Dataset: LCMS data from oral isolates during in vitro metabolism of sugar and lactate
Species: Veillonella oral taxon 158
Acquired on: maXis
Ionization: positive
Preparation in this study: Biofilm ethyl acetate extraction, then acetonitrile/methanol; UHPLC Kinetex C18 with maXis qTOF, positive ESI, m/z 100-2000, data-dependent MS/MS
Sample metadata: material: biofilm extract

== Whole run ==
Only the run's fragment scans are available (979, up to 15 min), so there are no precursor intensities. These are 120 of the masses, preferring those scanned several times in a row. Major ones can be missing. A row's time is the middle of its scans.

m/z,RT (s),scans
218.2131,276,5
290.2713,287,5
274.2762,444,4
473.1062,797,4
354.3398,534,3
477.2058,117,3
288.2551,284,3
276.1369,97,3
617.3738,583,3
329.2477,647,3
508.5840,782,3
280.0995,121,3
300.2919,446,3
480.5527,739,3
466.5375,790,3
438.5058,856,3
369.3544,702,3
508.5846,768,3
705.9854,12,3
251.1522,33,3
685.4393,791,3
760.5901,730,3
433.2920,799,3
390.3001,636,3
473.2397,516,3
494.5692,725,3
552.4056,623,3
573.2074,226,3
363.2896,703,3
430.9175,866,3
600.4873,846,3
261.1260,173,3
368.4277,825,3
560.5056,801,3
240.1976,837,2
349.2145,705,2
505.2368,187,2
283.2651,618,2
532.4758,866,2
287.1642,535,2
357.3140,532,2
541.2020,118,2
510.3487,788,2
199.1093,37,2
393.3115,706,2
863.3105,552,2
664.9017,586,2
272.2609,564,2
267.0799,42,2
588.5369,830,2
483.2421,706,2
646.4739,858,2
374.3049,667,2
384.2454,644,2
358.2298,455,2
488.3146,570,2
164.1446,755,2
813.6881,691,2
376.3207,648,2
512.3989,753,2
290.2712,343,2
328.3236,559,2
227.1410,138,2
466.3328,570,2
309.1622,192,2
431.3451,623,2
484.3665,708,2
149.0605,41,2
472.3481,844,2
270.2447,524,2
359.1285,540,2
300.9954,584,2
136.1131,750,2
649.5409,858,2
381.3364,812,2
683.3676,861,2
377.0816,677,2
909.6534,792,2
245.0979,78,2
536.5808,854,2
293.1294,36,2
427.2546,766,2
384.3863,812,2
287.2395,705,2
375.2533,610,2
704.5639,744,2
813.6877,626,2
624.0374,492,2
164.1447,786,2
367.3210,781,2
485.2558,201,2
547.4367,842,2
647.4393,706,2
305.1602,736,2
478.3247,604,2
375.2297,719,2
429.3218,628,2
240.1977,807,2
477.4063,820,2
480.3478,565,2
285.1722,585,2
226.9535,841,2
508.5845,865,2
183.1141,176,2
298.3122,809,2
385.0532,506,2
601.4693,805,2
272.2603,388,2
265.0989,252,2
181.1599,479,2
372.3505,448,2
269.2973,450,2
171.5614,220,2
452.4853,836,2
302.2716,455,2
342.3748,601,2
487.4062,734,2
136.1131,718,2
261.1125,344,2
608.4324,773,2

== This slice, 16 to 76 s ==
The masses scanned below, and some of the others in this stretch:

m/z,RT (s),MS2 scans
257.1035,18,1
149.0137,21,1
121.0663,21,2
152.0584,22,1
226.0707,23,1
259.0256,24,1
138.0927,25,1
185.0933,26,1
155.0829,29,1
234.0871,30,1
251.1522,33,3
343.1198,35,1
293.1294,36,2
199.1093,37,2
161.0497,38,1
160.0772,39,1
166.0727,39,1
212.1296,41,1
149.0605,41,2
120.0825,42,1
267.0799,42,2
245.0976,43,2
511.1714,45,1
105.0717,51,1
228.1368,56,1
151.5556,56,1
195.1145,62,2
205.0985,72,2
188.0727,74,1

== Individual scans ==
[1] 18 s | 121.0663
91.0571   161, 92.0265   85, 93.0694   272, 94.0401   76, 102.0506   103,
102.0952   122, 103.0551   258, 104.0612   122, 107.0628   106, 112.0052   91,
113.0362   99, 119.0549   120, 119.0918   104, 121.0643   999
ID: Composition C8H9O+; not identified further.

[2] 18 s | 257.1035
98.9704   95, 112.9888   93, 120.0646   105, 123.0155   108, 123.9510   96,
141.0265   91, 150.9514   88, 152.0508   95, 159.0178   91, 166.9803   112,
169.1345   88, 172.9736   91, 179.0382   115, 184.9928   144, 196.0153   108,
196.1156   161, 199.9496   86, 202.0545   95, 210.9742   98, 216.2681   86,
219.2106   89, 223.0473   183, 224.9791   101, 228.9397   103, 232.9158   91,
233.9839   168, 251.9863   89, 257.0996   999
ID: Best ion formula, uncertain: C11H14N4NaO2+. This ion alone may not settle the call.

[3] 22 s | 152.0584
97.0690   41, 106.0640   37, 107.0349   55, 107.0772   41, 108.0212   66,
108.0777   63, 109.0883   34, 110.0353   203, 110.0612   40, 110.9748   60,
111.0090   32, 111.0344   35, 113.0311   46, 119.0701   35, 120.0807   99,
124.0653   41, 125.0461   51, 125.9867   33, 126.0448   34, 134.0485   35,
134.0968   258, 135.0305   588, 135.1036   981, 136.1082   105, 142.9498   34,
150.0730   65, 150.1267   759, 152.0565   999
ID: Composition C5H6N5O+; not identified further. Some main peaks are unassigned, so the spectrum may be mixed.

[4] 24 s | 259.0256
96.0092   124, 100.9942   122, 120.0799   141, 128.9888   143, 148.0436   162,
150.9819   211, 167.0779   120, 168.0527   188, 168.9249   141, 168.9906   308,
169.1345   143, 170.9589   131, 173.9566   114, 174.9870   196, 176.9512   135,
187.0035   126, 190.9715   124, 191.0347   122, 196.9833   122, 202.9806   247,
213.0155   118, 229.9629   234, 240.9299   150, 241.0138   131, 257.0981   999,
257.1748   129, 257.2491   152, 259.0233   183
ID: Neutral losses: H2O to 241.0138. By mass alone: 96.0092 C4H2NO2+.

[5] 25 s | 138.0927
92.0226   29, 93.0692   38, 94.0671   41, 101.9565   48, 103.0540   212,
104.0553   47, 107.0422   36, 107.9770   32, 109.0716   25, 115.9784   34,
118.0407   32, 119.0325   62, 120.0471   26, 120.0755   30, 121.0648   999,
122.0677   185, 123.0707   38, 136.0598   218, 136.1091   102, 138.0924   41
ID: Composition C8H12NO+; not identified further. This scan alone may not settle the call.
Fragment ions: 103.0540: C8H7+ (H2O + NH3 lost) | 121.0648: C8H9O+ (NH3 lost) | 138.0924: C8H12NO+ (precursor)

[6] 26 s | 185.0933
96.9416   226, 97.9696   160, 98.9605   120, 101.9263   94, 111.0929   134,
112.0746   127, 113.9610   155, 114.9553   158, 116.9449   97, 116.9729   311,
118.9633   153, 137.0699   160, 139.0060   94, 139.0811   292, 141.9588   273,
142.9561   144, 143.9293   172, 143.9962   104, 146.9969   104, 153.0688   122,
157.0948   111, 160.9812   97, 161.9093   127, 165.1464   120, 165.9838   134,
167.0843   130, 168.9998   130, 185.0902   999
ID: Best ion formula, uncertain: C8H13N2O3+. This scan alone may not settle the call. Some main peaks are unassigned, so the spectrum may be mixed.

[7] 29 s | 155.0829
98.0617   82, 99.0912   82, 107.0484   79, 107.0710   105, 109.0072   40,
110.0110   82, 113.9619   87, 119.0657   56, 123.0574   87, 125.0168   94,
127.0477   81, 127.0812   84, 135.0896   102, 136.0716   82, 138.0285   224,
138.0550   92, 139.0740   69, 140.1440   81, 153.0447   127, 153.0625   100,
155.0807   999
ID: Best ion formula, uncertain: C7H11N2O2+. This scan alone may not settle the call.

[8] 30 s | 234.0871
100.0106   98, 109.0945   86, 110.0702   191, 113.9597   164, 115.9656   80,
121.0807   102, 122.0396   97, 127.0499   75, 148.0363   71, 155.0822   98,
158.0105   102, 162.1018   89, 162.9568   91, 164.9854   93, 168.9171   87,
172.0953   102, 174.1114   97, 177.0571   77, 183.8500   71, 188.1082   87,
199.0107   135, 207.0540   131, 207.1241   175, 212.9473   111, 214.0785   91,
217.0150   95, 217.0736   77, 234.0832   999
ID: Best ion formula, uncertain: C9H13N3NaO3+. This ion alone may not settle the call.

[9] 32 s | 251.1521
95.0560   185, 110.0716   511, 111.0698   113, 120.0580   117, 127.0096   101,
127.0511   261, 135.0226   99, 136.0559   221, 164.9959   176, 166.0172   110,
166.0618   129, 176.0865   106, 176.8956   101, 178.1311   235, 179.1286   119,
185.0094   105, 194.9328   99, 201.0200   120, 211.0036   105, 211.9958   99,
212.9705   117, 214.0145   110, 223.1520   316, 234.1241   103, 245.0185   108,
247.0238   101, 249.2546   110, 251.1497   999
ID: Best ion formula, uncertain: C12H19N4O2+. This scan alone may not settle the call. Some main peaks are unassigned, so the spectrum may be mixed.

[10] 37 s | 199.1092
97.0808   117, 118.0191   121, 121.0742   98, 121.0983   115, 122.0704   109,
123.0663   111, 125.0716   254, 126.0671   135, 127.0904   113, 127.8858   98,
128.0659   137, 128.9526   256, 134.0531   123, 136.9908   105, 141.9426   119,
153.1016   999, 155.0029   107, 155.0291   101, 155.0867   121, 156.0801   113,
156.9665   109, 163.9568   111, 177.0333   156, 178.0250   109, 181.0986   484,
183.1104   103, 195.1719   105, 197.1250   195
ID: C9H15N2O3+; most likely C9H14N2O3 as [M+H]+. No structure assigned.

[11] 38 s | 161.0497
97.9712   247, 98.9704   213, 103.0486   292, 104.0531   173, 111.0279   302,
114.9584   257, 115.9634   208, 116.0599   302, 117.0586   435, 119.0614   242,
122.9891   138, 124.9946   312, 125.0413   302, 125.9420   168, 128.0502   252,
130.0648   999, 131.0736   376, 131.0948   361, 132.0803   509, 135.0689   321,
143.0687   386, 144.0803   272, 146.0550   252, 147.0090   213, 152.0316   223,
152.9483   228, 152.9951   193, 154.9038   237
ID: Neutral losses: CO2 to 117.0586.

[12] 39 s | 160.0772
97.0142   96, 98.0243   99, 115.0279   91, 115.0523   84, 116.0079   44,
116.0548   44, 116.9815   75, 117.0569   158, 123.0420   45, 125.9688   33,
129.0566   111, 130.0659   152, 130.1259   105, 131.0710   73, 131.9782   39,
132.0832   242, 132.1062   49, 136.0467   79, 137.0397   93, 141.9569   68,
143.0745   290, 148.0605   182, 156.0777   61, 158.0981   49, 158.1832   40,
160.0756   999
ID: Best ion formula, uncertain: C10H10NO+.

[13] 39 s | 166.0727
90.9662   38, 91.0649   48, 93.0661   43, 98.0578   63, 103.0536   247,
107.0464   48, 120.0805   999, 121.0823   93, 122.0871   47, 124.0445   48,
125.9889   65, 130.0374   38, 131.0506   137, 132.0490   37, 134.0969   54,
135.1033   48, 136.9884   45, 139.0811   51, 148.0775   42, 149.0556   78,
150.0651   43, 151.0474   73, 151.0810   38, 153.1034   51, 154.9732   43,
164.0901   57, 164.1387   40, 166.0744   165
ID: Best ion formula, uncertain: C6H8N5O+. The call may need more than this one scan. Some main peaks are unassigned, so the spectrum may be mixed.

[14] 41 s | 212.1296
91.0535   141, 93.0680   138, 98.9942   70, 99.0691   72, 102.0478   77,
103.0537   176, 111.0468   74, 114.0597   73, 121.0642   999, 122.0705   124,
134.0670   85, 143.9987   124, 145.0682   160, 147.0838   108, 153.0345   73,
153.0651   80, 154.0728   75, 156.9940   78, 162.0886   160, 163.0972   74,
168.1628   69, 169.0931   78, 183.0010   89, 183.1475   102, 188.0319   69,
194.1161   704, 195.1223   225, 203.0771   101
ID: Composition C11H18NO3+; not identified further.
Fragment ions: 91.0535: C7H7+ (C4H11NO3 lost) | 93.0680: C7H9+ (C4H9NO3 lost) | 103.0537: C8H7+ | 121.0642: C8H9O+ (C3H9NO2 lost) | 194.1161: C11H16NO2+ (H2O lost)

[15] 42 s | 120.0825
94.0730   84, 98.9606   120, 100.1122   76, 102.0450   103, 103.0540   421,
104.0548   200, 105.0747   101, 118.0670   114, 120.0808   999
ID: Composition C8H10N+; not identified further. This scan alone may not settle the call.

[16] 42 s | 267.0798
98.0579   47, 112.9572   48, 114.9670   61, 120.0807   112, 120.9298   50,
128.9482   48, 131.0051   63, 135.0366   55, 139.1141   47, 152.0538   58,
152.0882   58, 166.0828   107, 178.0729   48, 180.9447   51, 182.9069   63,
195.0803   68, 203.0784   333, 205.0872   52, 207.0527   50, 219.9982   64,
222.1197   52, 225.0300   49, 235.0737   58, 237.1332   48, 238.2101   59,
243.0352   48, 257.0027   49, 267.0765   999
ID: Best ion formula, uncertain: C10H16N2NaO3S+. This scan alone may not settle the call.

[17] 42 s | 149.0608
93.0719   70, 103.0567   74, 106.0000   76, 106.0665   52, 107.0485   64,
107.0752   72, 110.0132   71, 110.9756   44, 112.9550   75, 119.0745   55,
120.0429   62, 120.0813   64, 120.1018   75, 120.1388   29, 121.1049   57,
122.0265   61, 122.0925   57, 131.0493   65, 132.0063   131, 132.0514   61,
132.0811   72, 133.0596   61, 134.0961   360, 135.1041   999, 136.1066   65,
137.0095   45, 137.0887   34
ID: Composition C9H9O2+; not identified further. This scan alone may not settle the call. Some main peaks are unassigned, so the spectrum may be mixed.

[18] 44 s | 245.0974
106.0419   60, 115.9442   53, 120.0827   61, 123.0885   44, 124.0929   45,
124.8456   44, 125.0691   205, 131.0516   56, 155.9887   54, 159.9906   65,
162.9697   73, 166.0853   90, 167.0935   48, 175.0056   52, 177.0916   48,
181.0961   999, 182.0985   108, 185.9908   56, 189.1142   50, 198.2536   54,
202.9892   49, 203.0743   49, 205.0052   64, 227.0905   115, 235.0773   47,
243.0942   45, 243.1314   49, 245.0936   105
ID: C10H17N2O3S+; most likely C10H16N2O3S as [M+H]+. No structure assigned. This scan alone may not settle the call.
Fragment ions: 120.0827: C5H14NS+ (C5H3NO3 lost) | 125.0691: C6H9N2O+ (C4H8O2S lost) | 131.0516: C6H11OS+ (C4H6N2O2 lost) | 166.0853: C9H12NO2+ (CH5NOS lost) | 181.0961: C9H13N2O2+ (CH4OS lost) | 203.0743: C9H15O3S+ (CH2N2 lost) | 245.0936: C10H17N2O3S+ (precursor)
Possible structures for C10H16N2O3S [M+H]+ (probability): 0.15 Cyclo(L-Pro-OMet), C[S+]([O-])CCC1NC(=O)C2CCCN2C1=O | 0.85 none of these

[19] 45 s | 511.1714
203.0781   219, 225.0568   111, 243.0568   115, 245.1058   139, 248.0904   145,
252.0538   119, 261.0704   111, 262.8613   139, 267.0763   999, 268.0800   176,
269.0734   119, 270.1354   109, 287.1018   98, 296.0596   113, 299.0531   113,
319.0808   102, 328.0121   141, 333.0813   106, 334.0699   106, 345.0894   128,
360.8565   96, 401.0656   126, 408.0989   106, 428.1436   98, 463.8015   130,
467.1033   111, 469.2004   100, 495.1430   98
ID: Elutes with scan 18, and together they fit one molecule, C10H16N2O3S, as [M+H]+ there and [2M+Na]+ here. That would make the ion C20H32N4NaO6S2+.
Fragment ions: 467.1033: C17H24N4NaO6S2+ (C3H8 lost)

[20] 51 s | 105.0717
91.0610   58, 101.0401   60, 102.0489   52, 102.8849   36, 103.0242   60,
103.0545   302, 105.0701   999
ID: Formula candidates: C8H9+, score 0.10.

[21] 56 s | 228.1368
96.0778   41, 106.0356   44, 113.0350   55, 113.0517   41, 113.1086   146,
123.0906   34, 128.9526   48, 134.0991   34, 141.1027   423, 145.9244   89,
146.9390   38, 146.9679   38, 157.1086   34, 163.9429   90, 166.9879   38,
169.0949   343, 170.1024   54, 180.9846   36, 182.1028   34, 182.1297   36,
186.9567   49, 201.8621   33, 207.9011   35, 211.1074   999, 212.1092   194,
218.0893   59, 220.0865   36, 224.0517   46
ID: C10H18N3O3+; most likely C10H17N3O3 as [M+H]+. No structure assigned. Class: Carboxylic acids and derivatives. This scan alone may not settle the call.
Fragment ions: 113.0350: C4H5N2O2+ (C6H13NO lost) | 113.1086: C6H13N2+ (C4H5NO3 lost) | 141.1027: C7H13N2O+ (C3H5NO2 lost) | 169.0949: C8H13N2O2+ (C2H5NO lost) | 211.1074: C10H15N2O3+ (NH3 lost)
Possible structures for C10H17N3O3 [M+H]+ (probability): 0.18 CC(C)CC1NC(=O)C(CC(N)=O)NC1=O | 0.07 Cordycedipeptide A, CCC(C)C1NC(=O)C(CC(N)=O)NC1=O | 0.75 none of these

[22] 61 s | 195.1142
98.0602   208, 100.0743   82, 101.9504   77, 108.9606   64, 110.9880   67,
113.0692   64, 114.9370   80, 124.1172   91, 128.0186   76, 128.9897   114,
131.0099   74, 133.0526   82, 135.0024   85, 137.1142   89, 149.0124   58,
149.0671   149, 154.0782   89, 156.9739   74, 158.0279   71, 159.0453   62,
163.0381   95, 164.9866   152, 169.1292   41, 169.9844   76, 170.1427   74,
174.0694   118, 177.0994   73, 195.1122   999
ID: Best ion formula, uncertain: C10H15N2O2+. This scan alone may not settle the call.

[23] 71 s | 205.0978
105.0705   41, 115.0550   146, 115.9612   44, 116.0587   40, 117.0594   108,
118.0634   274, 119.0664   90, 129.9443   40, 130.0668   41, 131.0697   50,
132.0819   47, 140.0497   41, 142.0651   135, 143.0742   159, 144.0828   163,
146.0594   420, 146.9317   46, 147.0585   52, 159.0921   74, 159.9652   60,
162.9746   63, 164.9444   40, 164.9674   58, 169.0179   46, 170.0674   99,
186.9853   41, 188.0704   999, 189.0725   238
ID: Likely Tryptophan, NC(Cc1c[nH]c2ccccc12)C(=O)O (C11H12N2O2, [M+H]+). Class: Indoles and derivatives.
Fragment ions: 105.0705: C8H9+ (C3H4N2O2 lost) | 115.0550: C9H7+ (C2H6N2O2 lost) | 118.0634: C8H8N+ (*c1c[nH]c2ccccc12) | 132.0819: C9H10N+ (*Cc1c[nH]c2ccccc12) | 140.0497: C10H6N+ | 142.0651: C10H8N+ (CH5NO2 lost) | 146.0594: C9H8NO+ (C2H5NO lost) | 159.0921: C10H11N2+ tryptophan immonium | 188.0704: C11H10NO2+ (NH3 lost)
Possible structures for C11H12N2O2 [M+H]+ (probability): 0.88 Tryptophan, NC(Cc1c[nH]c2ccccc12)C(=O)O | 0.12 none of these

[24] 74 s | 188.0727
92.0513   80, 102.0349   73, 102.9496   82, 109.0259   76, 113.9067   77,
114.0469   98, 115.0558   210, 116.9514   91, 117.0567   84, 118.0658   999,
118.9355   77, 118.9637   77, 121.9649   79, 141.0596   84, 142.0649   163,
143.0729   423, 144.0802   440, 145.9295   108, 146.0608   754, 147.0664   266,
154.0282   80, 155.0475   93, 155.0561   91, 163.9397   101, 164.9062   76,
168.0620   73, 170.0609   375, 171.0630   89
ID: Appears at about the same time as scan 23, and the two masses fit one molecule, C11H12N2O2, as [M+H]+ there and [M+H-NH3]+ here. The ion is then C11H10NO2+.
Fragment ions: 102.0349: C7H4N+ (C4H6O2 lost) | 115.0558: C9H7+ (C2H3NO2 lost) | 118.0658: C8H8N+ (C3H2O2 lost) | 142.0649: C10H8N+ (CH2O2 lost) | 144.0802: C10H10N+ (CO2 lost) | 146.0608: C9H8NO+ (C2H2O lost) | 170.0609: C11H8NO+ (H2O lost)

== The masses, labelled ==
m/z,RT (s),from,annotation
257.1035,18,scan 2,tentatively C11H14N4NaO2+
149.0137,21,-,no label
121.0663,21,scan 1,probably C8H9O+
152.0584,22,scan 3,probably C5H6N5O+ (the spectrum may be mixed)
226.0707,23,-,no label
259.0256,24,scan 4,no label
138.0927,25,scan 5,probably C8H12NO+
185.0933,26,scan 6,tentatively C8H13N2O3+ (the spectrum may be mixed)
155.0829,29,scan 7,tentatively C7H11N2O2+
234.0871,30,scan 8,tentatively C9H13N3NaO3+
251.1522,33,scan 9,tentatively C12H19N4O2+ (the spectrum may be mixed)
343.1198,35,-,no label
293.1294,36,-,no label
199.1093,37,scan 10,probably C9H14N2O3 [M+H]+
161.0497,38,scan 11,no label
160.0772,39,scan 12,tentatively C10H10NO+
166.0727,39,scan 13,tentatively C6H8N5O+ (the spectrum may be mixed)
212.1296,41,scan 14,C11H18NO3+
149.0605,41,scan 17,probably C9H9O2+ (the spectrum may be mixed)
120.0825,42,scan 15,probably C8H10N+
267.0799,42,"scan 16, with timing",probably [M+Na]+ of the molecule that gives 245.0976 (C10H16N2O3S)
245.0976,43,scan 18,probably C10H16N2O3S [M+H]+
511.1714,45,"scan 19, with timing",probably [2M+Na]+ of the molecule that gives 245.0976 (C10H16N2O3S)
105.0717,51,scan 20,no label
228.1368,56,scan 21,probably C10H17N3O3 [M+H]+
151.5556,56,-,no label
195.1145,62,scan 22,tentatively C10H15N2O2+
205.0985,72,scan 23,"likely Tryptophan, C11H12N2O2 [M+H]+"
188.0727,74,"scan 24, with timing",probably [M+H-NH3]+ of the molecule that gives 205.0985 (likely Tryptophan)

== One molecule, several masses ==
- At 43 s, 3 masses probably come from one molecule, C10H16N2O3S: 245.0976 [M+H]+, 267.0799 [M+Na]+ and 511.1714 [2M+Na]+.
- At 72 s, 2 masses probably come from one molecule, likely Tryptophan (C11H12N2O2): 205.0985 [M+H]+ and 188.0727 [M+H-NH3]+.